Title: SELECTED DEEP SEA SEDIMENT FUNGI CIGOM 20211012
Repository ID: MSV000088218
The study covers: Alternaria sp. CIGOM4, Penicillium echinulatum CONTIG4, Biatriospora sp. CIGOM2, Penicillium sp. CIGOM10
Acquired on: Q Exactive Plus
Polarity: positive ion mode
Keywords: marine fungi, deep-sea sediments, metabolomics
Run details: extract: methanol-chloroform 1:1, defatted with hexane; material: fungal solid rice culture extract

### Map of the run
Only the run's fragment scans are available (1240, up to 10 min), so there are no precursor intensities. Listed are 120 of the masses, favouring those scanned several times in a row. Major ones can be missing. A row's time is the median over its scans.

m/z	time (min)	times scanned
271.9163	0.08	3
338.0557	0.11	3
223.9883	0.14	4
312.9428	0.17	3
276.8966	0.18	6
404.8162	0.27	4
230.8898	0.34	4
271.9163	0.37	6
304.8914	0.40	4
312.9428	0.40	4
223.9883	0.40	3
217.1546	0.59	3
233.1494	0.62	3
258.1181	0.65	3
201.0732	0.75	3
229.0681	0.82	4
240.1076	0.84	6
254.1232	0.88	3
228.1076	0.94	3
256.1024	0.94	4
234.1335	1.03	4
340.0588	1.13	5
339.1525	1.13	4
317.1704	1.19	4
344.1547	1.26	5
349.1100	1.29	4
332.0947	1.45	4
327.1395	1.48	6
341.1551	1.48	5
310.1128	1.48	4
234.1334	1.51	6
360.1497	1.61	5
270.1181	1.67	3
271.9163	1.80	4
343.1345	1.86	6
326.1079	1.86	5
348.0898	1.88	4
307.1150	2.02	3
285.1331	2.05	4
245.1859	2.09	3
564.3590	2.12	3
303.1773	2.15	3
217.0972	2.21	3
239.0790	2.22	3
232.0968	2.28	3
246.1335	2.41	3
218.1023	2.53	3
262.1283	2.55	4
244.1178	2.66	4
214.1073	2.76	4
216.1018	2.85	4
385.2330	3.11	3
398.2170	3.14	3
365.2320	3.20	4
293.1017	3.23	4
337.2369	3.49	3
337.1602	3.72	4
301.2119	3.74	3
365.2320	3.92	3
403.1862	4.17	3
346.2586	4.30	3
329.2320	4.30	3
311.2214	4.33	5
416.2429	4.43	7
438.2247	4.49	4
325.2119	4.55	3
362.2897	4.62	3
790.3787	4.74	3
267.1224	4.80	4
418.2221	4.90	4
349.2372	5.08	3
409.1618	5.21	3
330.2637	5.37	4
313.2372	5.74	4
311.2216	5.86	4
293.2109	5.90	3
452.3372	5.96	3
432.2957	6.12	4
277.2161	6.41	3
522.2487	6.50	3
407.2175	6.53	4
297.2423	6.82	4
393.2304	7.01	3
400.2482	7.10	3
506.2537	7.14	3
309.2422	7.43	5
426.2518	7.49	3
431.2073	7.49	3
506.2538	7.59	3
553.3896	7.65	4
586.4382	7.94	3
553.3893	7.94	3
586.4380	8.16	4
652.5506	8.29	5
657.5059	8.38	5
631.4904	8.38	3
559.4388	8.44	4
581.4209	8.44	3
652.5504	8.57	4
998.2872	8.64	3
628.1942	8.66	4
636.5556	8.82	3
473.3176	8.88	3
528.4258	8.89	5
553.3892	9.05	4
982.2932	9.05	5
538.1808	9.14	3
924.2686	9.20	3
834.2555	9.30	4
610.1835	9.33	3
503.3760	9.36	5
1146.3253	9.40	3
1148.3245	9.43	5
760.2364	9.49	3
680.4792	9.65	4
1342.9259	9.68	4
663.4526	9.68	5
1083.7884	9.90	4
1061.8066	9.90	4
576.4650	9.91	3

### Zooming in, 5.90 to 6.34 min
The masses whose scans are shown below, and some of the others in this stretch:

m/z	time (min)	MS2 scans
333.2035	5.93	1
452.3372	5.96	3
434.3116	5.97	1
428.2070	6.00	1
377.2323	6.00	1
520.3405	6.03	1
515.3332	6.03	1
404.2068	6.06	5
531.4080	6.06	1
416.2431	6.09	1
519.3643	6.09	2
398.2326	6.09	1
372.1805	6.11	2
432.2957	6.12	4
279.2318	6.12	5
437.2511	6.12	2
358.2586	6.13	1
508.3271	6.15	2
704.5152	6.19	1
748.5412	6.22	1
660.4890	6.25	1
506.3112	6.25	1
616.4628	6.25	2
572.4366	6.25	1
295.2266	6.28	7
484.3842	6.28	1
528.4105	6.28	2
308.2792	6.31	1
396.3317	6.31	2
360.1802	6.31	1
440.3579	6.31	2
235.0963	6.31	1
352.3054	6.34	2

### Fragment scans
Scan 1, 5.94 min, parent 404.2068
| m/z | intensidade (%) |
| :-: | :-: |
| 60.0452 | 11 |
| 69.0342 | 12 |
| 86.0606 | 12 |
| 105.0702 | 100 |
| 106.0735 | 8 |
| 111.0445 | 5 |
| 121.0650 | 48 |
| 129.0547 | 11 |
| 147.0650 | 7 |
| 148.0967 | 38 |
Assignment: Ion formula C22H30NO6+; adduct and structure open.
Annotated peaks:
  m/z 69.0342 C4H5O+
  m/z 105.0702 C8H9+
  m/z 111.0445 C6H7O2+
  m/z 121.0650 C8H9O+
  m/z 129.0547 C6H9O3+
  m/z 147.0650 C6H11O4+

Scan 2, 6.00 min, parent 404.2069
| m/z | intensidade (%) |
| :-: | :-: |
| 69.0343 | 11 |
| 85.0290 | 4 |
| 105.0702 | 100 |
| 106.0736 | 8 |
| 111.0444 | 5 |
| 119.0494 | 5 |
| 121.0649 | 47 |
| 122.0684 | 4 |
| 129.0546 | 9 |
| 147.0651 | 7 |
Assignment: Ion formula C22H30NO6+; adduct and structure open.
Annotated peaks:
  m/z 69.0343 C4H5O+
  m/z 105.0702 C8H9+
  m/z 111.0444 C6H7O2+
  m/z 119.0494 C8H7O+
  m/z 121.0649 C8H9O+
  m/z 129.0546 C6H9O3+
  m/z 147.0651 C6H11O4+

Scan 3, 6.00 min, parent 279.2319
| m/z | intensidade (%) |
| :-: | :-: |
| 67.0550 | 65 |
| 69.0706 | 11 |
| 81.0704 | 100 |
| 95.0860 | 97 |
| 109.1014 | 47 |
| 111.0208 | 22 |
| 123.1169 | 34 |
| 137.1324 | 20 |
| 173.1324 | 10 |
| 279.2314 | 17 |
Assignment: Ion formula C18H31O2+; adduct and structure open. Class: Fatty Acyls.
Annotated peaks:
  m/z 67.0550 C5H7+
  m/z 69.0706 C5H9+
  m/z 81.0704 C6H9+
  m/z 95.0860 C7H11+
  m/z 109.1014 C8H13+
  m/z 123.1169 C9H15+
  m/z 137.1324 C10H17+
  m/z 279.2314 C18H31O2+ (precursor)

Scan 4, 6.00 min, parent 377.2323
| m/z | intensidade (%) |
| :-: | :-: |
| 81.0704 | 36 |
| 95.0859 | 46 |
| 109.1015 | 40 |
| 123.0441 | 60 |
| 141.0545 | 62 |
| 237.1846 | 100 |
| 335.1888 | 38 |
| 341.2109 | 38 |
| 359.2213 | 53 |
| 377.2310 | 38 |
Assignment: C22H33O5+; most likely C22H32O5 as [M+H]+. No structure assigned.
Annotated peaks:
  m/z 81.0704 C6H9+
  m/z 95.0859 C7H11+
  m/z 109.1015 C8H13+
  m/z 123.0441 C7H7O2+
  m/z 141.0545 C7H9O3+
  m/z 237.1846 C15H25O2+
  m/z 341.2109 C22H29O3+
  m/z 377.2310 C22H33O5+ (precursor)

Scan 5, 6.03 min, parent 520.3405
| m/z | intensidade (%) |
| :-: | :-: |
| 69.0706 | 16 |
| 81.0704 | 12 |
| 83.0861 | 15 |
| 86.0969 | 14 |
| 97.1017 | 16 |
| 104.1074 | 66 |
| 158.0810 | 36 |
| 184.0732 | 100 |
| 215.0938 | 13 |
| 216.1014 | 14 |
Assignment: LPC 18:2, C26H50NO7P, [M+H]+; lysophosphatidylcholine by its class-specific fragments. Double-bond position and branching are not determined.
Annotated peaks:
  m/z 69.0706 C5H9+
  m/z 81.0704 C6H9+
  m/z 83.0861 C6H11+
  m/z 86.0969 C5H12N+
  m/z 97.1017 C7H13+
  m/z 104.1074 C5H14NO+
  m/z 158.0810 C7H12NO3+
  m/z 184.0732 C5H15NO4P+
  m/z 215.0938 C13H13NO2+•
  m/z 216.1014 C13H14NO2+

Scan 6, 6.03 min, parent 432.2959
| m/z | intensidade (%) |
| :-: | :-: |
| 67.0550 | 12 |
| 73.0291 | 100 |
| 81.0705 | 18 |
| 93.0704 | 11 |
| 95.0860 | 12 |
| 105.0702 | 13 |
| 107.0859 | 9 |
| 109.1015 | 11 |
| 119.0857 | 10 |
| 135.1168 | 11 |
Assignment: Ion formula probably C22H42NO7+. Class: Carboxylic acids and derivatives. A better scan would help confirm this.
Annotated peaks:
  m/z 67.0550 C5H7+
  m/z 73.0291 C3H5O2+
  m/z 81.0705 C6H9+
  m/z 93.0704 C7H9+
  m/z 95.0860 C7H11+
  m/z 105.0702 C8H9+
  m/z 107.0859 C8H11+
  m/z 109.1015 C8H13+
  m/z 119.0857 C9H11+
  m/z 135.1168 C10H15+

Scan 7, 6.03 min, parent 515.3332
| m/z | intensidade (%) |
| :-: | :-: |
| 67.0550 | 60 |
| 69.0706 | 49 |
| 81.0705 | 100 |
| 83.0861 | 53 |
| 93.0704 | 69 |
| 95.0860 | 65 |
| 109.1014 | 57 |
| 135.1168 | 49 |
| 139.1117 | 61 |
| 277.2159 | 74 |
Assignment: Fragments with one fitting formula: 139.1117 C9H15O+, 135.1168 C10H15+, 109.1014 C8H13+, 95.0860 C7H11+, 93.0704 C7H9+, 83.0861 C6H11+, 81.0705 C6H9+.

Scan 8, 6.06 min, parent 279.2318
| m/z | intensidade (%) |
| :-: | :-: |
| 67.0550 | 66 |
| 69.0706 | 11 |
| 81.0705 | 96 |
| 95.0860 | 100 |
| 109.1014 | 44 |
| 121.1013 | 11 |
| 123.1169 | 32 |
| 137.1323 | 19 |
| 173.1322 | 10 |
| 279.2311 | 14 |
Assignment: Ion formula C18H31O2+; adduct and structure open. Class: Fatty Acyls.
Annotated peaks:
  m/z 67.0550 C5H7+
  m/z 69.0706 C5H9+
  m/z 81.0705 C6H9+
  m/z 95.0860 C7H11+
  m/z 109.1014 C8H13+
  m/z 121.1013 C9H13+
  m/z 123.1169 C9H15+
  m/z 137.1323 C10H17+
  m/z 279.2311 C18H31O2+ (precursor)

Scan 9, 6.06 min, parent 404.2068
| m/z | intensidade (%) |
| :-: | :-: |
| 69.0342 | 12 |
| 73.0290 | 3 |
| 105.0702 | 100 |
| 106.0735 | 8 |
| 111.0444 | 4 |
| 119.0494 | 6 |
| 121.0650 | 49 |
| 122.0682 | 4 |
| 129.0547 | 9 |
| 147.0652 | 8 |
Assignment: Ion formula C22H30NO6+; adduct and structure open.
Annotated peaks:
  m/z 69.0342 C4H5O+
  m/z 105.0702 C8H9+
  m/z 111.0444 C6H7O2+
  m/z 119.0494 C8H7O+
  m/z 121.0650 C8H9O+
  m/z 129.0547 C6H9O3+
  m/z 147.0652 C6H11O4+

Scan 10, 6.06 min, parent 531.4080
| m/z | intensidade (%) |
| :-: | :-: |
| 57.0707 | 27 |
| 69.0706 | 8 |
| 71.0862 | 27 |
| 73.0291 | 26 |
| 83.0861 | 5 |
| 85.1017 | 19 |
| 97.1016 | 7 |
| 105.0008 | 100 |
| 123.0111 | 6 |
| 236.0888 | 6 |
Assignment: [M+H]+ of C30H58O5S; probably CCCCCCCCCCCCOC(=O)CCSCCC(=O)OCCCCCCC(O)CCCCC or a near isomer.
Annotated peaks:
  m/z 57.0707 C4H9+
  m/z 69.0706 C5H9+
  m/z 71.0862 C5H11+
  m/z 73.0291 C3H5O2+
  m/z 83.0861 C6H11+
  m/z 85.1017 C6H13+
  m/z 97.1016 C7H13+
  m/z 105.0008 C3H5O2S+
  m/z 123.0111 C3H7O3S+

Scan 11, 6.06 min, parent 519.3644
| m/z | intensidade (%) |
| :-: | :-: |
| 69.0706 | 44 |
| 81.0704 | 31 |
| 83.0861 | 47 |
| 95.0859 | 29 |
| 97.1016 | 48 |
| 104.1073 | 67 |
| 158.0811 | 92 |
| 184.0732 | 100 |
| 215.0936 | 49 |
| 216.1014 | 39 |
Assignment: Fragments with one fitting formula: 158.0811 C7H12NO3+, 104.1073 C5H14NO+, 97.1016 C7H13+, 95.0859 C7H11+, 83.0861 C6H11+, 81.0704 C6H9+. Often a marker: 104.1073 (choline); isomers are possible.

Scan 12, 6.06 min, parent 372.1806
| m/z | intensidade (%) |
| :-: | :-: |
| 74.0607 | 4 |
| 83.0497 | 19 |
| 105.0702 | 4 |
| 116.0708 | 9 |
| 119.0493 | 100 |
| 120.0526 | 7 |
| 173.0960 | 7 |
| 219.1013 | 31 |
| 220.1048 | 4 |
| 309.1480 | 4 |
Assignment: C21H26NO5+; most likely C21H22O5 as [M+NH4]+. No structure assigned. Class: Benzene and substituted derivatives.
Annotated peaks:
  m/z 83.0497 C5H7O+
  m/z 105.0702 C8H9+
  m/z 119.0493 C8H7O+
  m/z 173.0960 C12H13O+
  m/z 219.1013 C13H15O3+
Candidates for C21H22O5 [M+NH4]+, with the chance of each:
  Cc1ccc(C(=O)OC2COC(C)C2OC(=O)c2ccc(C)cc2)cc1 (in silico): 4%
  Cc1ccc(C(=O)OCC2CCC(OC(=O)c3ccc(C)cc3)O2)cc1: 4%
  Cc1ccc(C(=O)OCC2OCCC2OC(=O)c2ccc(C)cc2)cc1 (in silico): 3%
  other: 89%

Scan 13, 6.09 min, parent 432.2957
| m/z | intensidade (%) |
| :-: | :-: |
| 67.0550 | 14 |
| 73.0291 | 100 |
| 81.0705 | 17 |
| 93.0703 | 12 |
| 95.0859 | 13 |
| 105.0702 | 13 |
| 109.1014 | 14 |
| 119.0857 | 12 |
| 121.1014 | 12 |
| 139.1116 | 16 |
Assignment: Ion formula probably C22H42NO7+. Class: Carboxylic acids and derivatives. A better scan would help confirm this.
Annotated peaks:
  m/z 67.0550 C5H7+
  m/z 73.0291 C3H5O2+
  m/z 81.0705 C6H9+
  m/z 93.0703 C7H9+
  m/z 95.0859 C7H11+
  m/z 105.0702 C8H9+
  m/z 109.1014 C8H13+
  m/z 119.0857 C9H11+
  m/z 121.1014 C9H13+
  m/z 139.1116 C9H15O+

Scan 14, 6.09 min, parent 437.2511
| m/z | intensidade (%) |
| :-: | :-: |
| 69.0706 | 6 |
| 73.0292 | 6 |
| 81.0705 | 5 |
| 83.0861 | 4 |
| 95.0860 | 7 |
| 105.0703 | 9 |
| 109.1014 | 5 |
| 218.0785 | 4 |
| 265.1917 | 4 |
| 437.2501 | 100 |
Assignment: Fragments with one fitting formula: 109.1014 C8H13+, 105.0703 C8H9+, 95.0860 C7H11+, 83.0861 C6H11+, 81.0705 C6H9+.

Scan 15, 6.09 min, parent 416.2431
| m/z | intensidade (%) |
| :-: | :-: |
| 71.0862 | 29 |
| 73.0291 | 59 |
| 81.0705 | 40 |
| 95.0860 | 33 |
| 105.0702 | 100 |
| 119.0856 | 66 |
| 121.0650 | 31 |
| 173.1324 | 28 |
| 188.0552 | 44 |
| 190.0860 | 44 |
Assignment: Ion formula probably C24H34NO5+.
Annotated peaks:
  m/z 71.0862 C5H11+
  m/z 73.0291 C3H5O2+
  m/z 81.0705 C6H9+
  m/z 95.0860 C7H11+
  m/z 105.0702 C8H9+
  m/z 119.0856 C9H11+
  m/z 121.0650 C8H9O+
  m/z 173.1324 C13H17+
  m/z 188.0552 C7H10NO5+
  m/z 190.0860 C11H12NO2+

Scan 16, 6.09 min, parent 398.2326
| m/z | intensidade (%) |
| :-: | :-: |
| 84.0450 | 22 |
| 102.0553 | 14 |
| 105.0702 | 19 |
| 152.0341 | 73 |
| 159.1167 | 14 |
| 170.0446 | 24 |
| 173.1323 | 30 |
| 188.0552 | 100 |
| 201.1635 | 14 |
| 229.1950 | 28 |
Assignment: C24H32NO4+; most likely C24H31NO4 as [M+H]+. No structure assigned. Class: Pyrrolines.
Annotated peaks:
  m/z 84.0450 C4H6NO+
  m/z 102.0553 C4H8NO2+
  m/z 105.0702 C8H9+
  m/z 152.0341 C7H6NO3+
  m/z 159.1167 C12H15+
  m/z 170.0446 C7H8NO4+
  m/z 173.1323 C13H17+
  m/z 201.1635 C15H21+
  m/z 229.1950 C17H25+
Candidates for C24H31NO4 [M+H]+, with the chance of each:
  Altercrasin E, CC=CC1C=C2C=CC3CC(C)CCC3C2(C)C(=O)C12C(=O)NC(C(C)O)C2=O: 15%
  CC=CC=CC1C=CC2CC(C)C=CC2C1(C)C(O)=C1C(=O)NC(C(C)O)C1=O (in silico): 10%
  other: 75%

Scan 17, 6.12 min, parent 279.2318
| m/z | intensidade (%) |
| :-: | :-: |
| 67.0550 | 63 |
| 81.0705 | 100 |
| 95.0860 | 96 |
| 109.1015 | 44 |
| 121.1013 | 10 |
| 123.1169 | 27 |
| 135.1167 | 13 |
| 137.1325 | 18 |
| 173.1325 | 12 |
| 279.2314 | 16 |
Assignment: Ion formula C18H31O2+; adduct and structure open. Class: Fatty Acyls.
Annotated peaks:
  m/z 67.0550 C5H7+
  m/z 81.0705 C6H9+
  m/z 95.0860 C7H11+
  m/z 109.1015 C8H13+
  m/z 121.1013 C9H13+
  m/z 123.1169 C9H15+
  m/z 135.1167 C10H15+
  m/z 137.1325 C10H17+
  m/z 279.2314 C18H31O2+ (precursor)

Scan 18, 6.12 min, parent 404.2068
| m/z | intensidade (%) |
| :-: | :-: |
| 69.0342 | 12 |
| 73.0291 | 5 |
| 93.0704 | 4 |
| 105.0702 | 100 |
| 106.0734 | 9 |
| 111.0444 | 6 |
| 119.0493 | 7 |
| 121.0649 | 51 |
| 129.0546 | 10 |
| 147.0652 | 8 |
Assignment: C22H30NO6+; most likely C22H26O6 as [M+NH4]+. No structure assigned.
Annotated peaks:
  m/z 69.0342 C4H5O+
  m/z 73.0291 C3H5O2+
  m/z 93.0704 C7H9+
  m/z 105.0702 C8H9+
  m/z 111.0444 C6H7O2+
  m/z 119.0493 C8H7O+
  m/z 121.0649 C8H9O+
  m/z 129.0546 C6H9O3+
  m/z 147.0652 C6H11O4+
Candidates for C22H26O6 [M+NH4]+, with the chance of each:
  Cc1ccc(C2OC3COC(c4ccc(C)cc4)OC3C(C(O)CO)O2)cc1: 47%
  Cc1ccc(C2OCC(C(O)C(O)C3COC(c4ccc(C)cc4)O3)O2)cc1: 9%
  Cc1ccccc1C1OC2COC(c3ccccc3C)OC2C(C(O)CO)O1: 4%
  Cc1ccc(C2OCC(C3OC(c4ccc(C)cc4)OC3C(O)CO)O2)cc1: 3%
  other: 37%

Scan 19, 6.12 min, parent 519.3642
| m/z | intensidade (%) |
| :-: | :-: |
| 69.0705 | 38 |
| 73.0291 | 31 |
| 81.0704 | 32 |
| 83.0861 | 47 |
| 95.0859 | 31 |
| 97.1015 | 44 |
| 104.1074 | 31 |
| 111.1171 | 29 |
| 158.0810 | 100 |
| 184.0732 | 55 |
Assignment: Fragments with one fitting formula: 111.1171 C8H15+, 104.1074 C5H14NO+, 97.1015 C7H13+, 95.0859 C7H11+, 83.0861 C6H11+, 81.0704 C6H9+. Often a marker: 104.1074 (choline); isomers are possible.

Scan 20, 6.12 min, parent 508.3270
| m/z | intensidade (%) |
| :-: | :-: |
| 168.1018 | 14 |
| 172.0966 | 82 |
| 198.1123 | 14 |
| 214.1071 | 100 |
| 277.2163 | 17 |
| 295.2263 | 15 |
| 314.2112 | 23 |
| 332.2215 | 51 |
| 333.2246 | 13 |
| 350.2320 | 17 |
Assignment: Ion formula probably C28H46NO7+.
Annotated peaks:
  m/z 168.1018 C9H14NO2+
  m/z 172.0966 C8H14NO3+
  m/z 198.1123 C10H16NO3+
  m/z 214.1071 C10H16NO4+
  m/z 277.2163 C18H29O2+

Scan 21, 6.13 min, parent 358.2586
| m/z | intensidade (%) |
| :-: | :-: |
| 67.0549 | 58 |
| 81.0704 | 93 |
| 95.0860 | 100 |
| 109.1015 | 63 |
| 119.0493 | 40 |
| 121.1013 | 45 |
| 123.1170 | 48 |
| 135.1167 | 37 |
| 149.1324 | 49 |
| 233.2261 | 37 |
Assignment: Ion formula probably C19H36NO5+.
Annotated peaks:
  m/z 67.0549 C5H7+
  m/z 81.0704 C6H9+
  m/z 95.0860 C7H11+
  m/z 109.1015 C8H13+
  m/z 119.0493 C8H7O+
  m/z 121.1013 C9H13+
  m/z 123.1170 C9H15+
  m/z 135.1167 C10H15+
  m/z 149.1324 C11H17+
  m/z 233.2261 C17H29+

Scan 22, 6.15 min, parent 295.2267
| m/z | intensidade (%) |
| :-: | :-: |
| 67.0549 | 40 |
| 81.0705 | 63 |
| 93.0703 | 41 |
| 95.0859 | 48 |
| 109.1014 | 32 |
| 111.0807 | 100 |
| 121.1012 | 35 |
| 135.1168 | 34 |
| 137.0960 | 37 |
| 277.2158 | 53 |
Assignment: Ion formula C18H31O3+; adduct and structure open.
Annotated peaks:
  m/z 67.0549 C5H7+
  m/z 81.0705 C6H9+
  m/z 93.0703 C7H9+
  m/z 95.0859 C7H11+
  m/z 109.1014 C8H13+
  m/z 111.0807 C7H11O+
  m/z 121.1012 C9H13+
  m/z 135.1168 C10H15+
  m/z 137.0960 C9H13O+

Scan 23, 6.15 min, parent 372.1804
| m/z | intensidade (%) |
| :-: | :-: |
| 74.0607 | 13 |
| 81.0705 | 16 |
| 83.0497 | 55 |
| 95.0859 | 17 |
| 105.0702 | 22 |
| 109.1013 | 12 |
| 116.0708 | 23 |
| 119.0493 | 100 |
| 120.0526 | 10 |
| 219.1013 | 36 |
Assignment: C21H26NO5+; most likely C21H25NO5 as [M+H]+. No structure assigned.
Annotated peaks:
  m/z 74.0607 C3H8NO+
  m/z 81.0705 C6H9+
  m/z 83.0497 C5H7O+
  m/z 95.0859 C7H11+
  m/z 105.0702 C8H9+
  m/z 109.1013 C8H13+
  m/z 116.0708 C5H10NO2+
  m/z 119.0493 C8H7O+
  m/z 219.1013 C13H15O3+

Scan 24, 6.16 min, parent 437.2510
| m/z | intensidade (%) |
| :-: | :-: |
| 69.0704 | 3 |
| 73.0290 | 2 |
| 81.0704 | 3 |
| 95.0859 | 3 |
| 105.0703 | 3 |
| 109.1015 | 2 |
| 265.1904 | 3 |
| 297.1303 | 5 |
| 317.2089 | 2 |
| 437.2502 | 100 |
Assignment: Fragments with one fitting formula: 109.1015 C8H13+, 105.0703 C8H9+, 95.0859 C7H11+, 81.0704 C6H9+, 73.0290 C3H5O2+, 69.0704 C5H9+.

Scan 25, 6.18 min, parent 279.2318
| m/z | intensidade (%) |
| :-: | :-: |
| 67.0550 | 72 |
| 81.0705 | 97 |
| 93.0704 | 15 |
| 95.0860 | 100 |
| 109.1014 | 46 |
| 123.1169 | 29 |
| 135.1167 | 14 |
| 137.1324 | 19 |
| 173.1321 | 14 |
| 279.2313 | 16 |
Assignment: Ion formula C18H31O2+; adduct and structure open. Class: Fatty Acyls.
Annotated peaks:
  m/z 67.0550 C5H7+
  m/z 81.0705 C6H9+
  m/z 93.0704 C7H9+
  m/z 95.0860 C7H11+
  m/z 109.1014 C8H13+
  m/z 123.1169 C9H15+
  m/z 135.1167 C10H15+
  m/z 137.1324 C10H17+
  m/z 279.2313 C18H31O2+ (precursor)

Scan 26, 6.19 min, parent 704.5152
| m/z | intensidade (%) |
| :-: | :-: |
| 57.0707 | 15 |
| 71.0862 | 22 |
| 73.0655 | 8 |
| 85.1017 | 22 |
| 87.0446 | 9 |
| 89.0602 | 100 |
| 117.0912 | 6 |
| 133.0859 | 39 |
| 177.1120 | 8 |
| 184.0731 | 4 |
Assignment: Tentatively CCCCCCCCCCOCCOCCOCCOCCOCCOCCOCCOCCOCCOCCOCCOCCO or a related isomer (C34H70O13, [M+NH4]+). Class: Organooxygen compounds.
Annotated peaks:
  m/z 57.0707 C4H9+
  m/z 71.0862 C5H11+
  m/z 73.0655 C4H9O+
  m/z 85.1017 C6H13+
  m/z 87.0446 C4H7O2+
  m/z 89.0602 C4H9O2+
  m/z 117.0912 C6H13O2+
  m/z 133.0859 C6H13O3+
  m/z 177.1120 C8H17O4+

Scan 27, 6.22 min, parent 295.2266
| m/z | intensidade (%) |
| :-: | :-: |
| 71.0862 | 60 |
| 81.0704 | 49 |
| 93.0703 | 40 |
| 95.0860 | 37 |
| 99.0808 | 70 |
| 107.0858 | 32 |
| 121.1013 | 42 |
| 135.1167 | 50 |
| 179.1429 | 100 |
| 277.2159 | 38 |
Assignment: FA 18:3;O, C18H30O3, [M+H]+ (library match). Only the carbons, unsaturation and extra oxygens of the chain are known. Compound class: fatty acid.
Annotated peaks:
  m/z 71.0862 C5H11+
  m/z 81.0704 C6H9+
  m/z 93.0703 C7H9+
  m/z 95.0860 C7H11+
  m/z 99.0808 C6H11O+
  m/z 107.0858 C8H11+
  m/z 121.1013 C9H13+
  m/z 135.1167 C10H15+
  m/z 179.1429 C12H19O+
  m/z 277.2159 C18H29O2+

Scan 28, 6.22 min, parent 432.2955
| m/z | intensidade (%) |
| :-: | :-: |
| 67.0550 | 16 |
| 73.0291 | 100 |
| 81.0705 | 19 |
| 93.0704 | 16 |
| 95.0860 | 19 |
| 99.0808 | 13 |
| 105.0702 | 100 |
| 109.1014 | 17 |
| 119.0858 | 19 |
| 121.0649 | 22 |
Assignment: Ion formula probably C22H42NO7+. Class: Carboxylic acids and derivatives. A better scan would help confirm this.
Annotated peaks:
  m/z 67.0550 C5H7+
  m/z 73.0291 C3H5O2+
  m/z 81.0705 C6H9+
  m/z 93.0704 C7H9+
  m/z 95.0860 C7H11+
  m/z 99.0808 C6H11O+
  m/z 105.0702 C8H9+
  m/z 109.1014 C8H13+
  m/z 119.0858 C9H11+
  m/z 121.0649 C8H9O+

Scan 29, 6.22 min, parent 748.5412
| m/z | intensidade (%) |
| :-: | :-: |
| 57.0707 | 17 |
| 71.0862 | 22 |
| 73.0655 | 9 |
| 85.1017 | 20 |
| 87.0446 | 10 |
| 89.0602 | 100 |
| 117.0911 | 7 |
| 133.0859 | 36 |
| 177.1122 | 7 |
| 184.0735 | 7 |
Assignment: Tentatively CCCCCCCCCCOCCOCCOCCOCCOCCOCCOCCOCCOCCOCCOCCOCCOCCO or a related isomer (C36H74O14, [M+NH4]+). Class: Organooxygen compounds.
Annotated peaks:
  m/z 57.0707 C4H9+
  m/z 71.0862 C5H11+
  m/z 73.0655 C4H9O+
  m/z 85.1017 C6H13+
  m/z 87.0446 C4H7O2+
  m/z 89.0602 C4H9O2+
  m/z 117.0911 C6H13O2+
  m/z 133.0859 C6H13O3+
  m/z 177.1122 C8H17O4+

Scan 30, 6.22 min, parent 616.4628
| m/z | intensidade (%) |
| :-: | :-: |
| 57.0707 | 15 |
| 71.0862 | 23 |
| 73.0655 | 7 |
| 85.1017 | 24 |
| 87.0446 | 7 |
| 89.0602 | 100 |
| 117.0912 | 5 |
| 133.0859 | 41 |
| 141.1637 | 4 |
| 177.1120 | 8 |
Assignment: C30H66NO11+; most likely C30H62O11 as [M+NH4]+. No structure assigned. Class: Organooxygen compounds.
Annotated peaks:
  m/z 57.0707 C4H9+
  m/z 71.0862 C5H11+
  m/z 73.0655 C4H9O+
  m/z 85.1017 C6H13+
  m/z 87.0446 C4H7O2+
  m/z 89.0602 C4H9O2+
  m/z 117.0912 C6H13O2+
  m/z 133.0859 C6H13O3+
  m/z 177.1120 C8H17O4+
Candidates for C30H62O11 [M+NH4]+, with the chance of each:
  CCCCCCCCCCOCCOCCOCCOCCOCCOCCOCCOCCOCCOCCO: 46%
  other: 54%

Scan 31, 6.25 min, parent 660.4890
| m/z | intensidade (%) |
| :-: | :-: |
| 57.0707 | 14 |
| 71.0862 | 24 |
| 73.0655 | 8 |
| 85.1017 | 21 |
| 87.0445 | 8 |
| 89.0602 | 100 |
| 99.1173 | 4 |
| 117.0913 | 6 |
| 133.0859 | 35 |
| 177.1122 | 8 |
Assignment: Tentatively CCCCCCCCCCOCCOCCOCCOCCOCCOCCOCCOCCOCCOCCOCCO or a related isomer (C32H66O12, [M+NH4]+). Class: Organooxygen compounds.
Annotated peaks:
  m/z 57.0707 C4H9+
  m/z 71.0862 C5H11+
  m/z 73.0655 C4H9O+
  m/z 85.1017 C6H13+
  m/z 87.0445 C4H7O2+
  m/z 89.0602 C4H9O2+
  m/z 99.1173 C7H15+
  m/z 117.0913 C6H13O2+
  m/z 133.0859 C6H13O3+
  m/z 177.1122 C8H17O4+

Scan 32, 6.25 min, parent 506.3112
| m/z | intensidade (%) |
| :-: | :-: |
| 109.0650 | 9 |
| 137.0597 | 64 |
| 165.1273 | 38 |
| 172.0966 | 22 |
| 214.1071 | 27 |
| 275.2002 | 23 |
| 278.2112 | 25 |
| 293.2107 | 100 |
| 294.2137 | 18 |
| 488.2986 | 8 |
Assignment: Ion formula probably C28H44NO7+.
Annotated peaks:
  m/z 109.0650 C7H9O+
  m/z 137.0597 C8H9O2+
  m/z 165.1273 C11H17O+
  m/z 172.0966 C8H14NO3+
  m/z 214.1071 C10H16NO4+
  m/z 278.2112 C17H28NO2+

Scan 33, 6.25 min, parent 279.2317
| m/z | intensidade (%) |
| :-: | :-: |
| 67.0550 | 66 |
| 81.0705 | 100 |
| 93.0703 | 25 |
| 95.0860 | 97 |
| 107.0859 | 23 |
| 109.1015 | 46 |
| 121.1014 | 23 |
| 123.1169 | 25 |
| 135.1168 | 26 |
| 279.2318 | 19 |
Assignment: Ion formula C18H31O2+; adduct and structure open. Class: Fatty Acyls.
Annotated peaks:
  m/z 67.0550 C5H7+
  m/z 81.0705 C6H9+
  m/z 93.0703 C7H9+
  m/z 95.0860 C7H11+
  m/z 107.0859 C8H11+
  m/z 109.1015 C8H13+
  m/z 121.1014 C9H13+
  m/z 123.1169 C9H15+
  m/z 135.1168 C10H15+
  m/z 279.2318 C18H31O2+ (precursor)

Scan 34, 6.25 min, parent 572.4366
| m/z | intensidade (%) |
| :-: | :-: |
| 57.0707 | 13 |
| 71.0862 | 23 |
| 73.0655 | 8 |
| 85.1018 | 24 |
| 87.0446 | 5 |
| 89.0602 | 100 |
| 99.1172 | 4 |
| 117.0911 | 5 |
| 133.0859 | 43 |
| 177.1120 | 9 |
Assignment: Tentatively CCCCCCCCCCOCCOCCOCCOCCOCCOCCOCCOCCOCCO or a related isomer (C28H58O10, [M+NH4]+).
Annotated peaks:
  m/z 57.0707 C4H9+
  m/z 71.0862 C5H11+
  m/z 73.0655 C4H9O+
  m/z 85.1018 C6H13+
  m/z 87.0446 C4H7O2+
  m/z 89.0602 C4H9O2+
  m/z 99.1172 C7H15+
  m/z 117.0911 C6H13O2+
  m/z 133.0859 C6H13O3+
  m/z 177.1120 C8H17O4+

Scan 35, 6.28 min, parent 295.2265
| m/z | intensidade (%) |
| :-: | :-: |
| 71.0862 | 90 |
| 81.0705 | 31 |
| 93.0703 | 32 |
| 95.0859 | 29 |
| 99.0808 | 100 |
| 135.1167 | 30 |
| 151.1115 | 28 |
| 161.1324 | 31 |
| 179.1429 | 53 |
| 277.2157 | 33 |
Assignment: C18H31O3+; most likely C18H30O3 as [M+H]+. No structure assigned. Class: Fatty Acyls.
Annotated peaks:
  m/z 71.0862 C5H11+
  m/z 81.0705 C6H9+
  m/z 93.0703 C7H9+
  m/z 95.0859 C7H11+
  m/z 99.0808 C6H11O+
  m/z 135.1167 C10H15+
  m/z 151.1115 C10H15O+
  m/z 161.1324 C12H17+
  m/z 179.1429 C12H19O+

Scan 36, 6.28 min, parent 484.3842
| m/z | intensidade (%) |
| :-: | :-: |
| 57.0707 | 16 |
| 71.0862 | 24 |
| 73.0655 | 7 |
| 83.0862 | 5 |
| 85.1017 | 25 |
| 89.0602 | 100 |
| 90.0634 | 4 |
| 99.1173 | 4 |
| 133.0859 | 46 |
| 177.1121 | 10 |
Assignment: Tentatively CCCCCCCCCCOCCOCCOCCOCCOCCOCCOCCO or a related isomer (C24H50O8, [M+NH4]+).
Annotated peaks:
  m/z 57.0707 C4H9+
  m/z 71.0862 C5H11+
  m/z 73.0655 C4H9O+
  m/z 83.0862 C6H11+
  m/z 85.1017 C6H13+
  m/z 89.0602 C4H9O2+
  m/z 133.0859 C6H13O3+
  m/z 177.1121 C8H17O4+

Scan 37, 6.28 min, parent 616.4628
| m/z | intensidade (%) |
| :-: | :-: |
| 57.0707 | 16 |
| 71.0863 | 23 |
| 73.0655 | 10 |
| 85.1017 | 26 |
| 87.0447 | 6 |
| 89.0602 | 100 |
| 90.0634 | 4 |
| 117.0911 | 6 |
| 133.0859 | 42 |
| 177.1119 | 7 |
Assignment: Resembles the [M+NH4]+ spectrum of Polidocanol (CCCCCCCCCCCCOCCOCCOCCOCCOCCOCCOCCOCCOCCO, m/z 600.4681); the precursor differs by +O. Formula C30H62O11, [M+NH4]+. Likely change: an extra oxygen (hydroxylated or oxidized form). Treat the relationship as a lead only.
Annotated peaks:
  m/z 57.0707 C4H9+
  m/z 71.0863 C5H11+
  m/z 73.0655 C4H9O+
  m/z 85.1017 C6H13+
  m/z 87.0447 C4H7O2+
  m/z 89.0602 C4H9O2+
  m/z 117.0911 C6H13O2+
  m/z 133.0859 C6H13O3+
  m/z 177.1119 C8H17O4+

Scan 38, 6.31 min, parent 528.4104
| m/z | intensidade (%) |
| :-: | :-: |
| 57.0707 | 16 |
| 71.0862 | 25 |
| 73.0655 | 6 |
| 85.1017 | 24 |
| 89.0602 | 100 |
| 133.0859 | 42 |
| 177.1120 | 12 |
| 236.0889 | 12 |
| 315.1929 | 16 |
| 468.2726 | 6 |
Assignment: Tentatively CCCCCCCCCCOCCOCCOCCOCCOCCOCCOCCOCCO or a related isomer (C26H54O9, [M+NH4]+). Class: Organooxygen compounds.
Annotated peaks:
  m/z 57.0707 C4H9+
  m/z 71.0862 C5H11+
  m/z 73.0655 C4H9O+
  m/z 85.1017 C6H13+
  m/z 89.0602 C4H9O2+
  m/z 133.0859 C6H13O3+
  m/z 177.1120 C8H17O4+

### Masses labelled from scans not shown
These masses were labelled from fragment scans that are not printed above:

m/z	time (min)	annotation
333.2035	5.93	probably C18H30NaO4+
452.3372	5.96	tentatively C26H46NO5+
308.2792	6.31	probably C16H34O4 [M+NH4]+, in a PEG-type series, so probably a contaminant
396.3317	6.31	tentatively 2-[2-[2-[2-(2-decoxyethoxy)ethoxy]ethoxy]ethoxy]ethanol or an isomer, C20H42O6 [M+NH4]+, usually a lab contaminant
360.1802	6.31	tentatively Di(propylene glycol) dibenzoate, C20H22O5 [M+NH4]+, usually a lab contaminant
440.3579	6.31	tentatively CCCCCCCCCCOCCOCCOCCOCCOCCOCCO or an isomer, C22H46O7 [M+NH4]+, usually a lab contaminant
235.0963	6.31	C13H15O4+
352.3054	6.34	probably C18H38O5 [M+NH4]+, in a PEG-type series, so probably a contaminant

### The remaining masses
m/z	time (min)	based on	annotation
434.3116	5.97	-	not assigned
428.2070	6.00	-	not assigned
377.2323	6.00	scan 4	probably C22H32O5 [M+H]+
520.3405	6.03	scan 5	LPC 18:2, C26H50NO7P [M+H]+
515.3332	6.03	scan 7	not assigned
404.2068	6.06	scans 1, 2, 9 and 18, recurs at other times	probably C22H26O6 [M+NH4]+ (perhaps background, or a peak's tail)
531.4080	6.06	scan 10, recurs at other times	likely CCCCCCCCCCCCOC(=O)CCSCCC(=O)OCCCCCCC(O)CCCCC or an isomer, C30H58O5S [M+H]+, usually a lab contaminant (perhaps background, or a peak's tail)
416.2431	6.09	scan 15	tentatively C24H34NO5+
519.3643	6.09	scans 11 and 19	not assigned
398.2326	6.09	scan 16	probably C24H31NO4 [M+H]+
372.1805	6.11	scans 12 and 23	probably C21H22O5 [M+NH4]+
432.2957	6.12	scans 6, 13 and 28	tentatively C22H42NO7+
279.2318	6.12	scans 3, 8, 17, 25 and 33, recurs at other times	C18H31O2+ (perhaps background, or a peak's tail)
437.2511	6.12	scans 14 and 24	not assigned
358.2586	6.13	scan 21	tentatively C19H36NO5+
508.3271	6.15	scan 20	tentatively C28H46NO7+
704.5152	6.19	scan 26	tentatively CCCCCCCCCCOCCOCCOCCOCCOCCOCCOCCOCCOCCOCCOCCOCCO or an isomer, C34H70O13 [M+NH4]+, usually a lab contaminant
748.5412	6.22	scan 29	tentatively CCCCCCCCCCOCCOCCOCCOCCOCCOCCOCCOCCOCCOCCOCCOCCOCCO or an isomer, C36H74O14 [M+NH4]+, usually a lab contaminant
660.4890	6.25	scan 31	tentatively CCCCCCCCCCOCCOCCOCCOCCOCCOCCOCCOCCOCCOCCOCCO or an isomer, C32H66O12 [M+NH4]+, usually a lab contaminant
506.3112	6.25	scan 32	tentatively C28H44NO7+
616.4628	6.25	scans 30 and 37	probably C30H62O11 [M+NH4]+, in a PEG-type series, so probably a contaminant
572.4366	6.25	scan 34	tentatively CCCCCCCCCCOCCOCCOCCOCCOCCOCCOCCOCCOCCO or an isomer, C28H58O10 [M+NH4]+, usually a lab contaminant
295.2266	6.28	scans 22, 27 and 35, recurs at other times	putatively FA 18:3;O, C18H30O3 [M+H]+ (perhaps background, or a peak's tail)
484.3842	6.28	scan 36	tentatively CCCCCCCCCCOCCOCCOCCOCCOCCOCCOCCO or an isomer, C24H50O8 [M+NH4]+, usually a lab contaminant
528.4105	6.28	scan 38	tentatively CCCCCCCCCCOCCOCCOCCOCCOCCOCCOCCOCCO or an isomer, C26H54O9 [M+NH4]+, usually a lab contaminant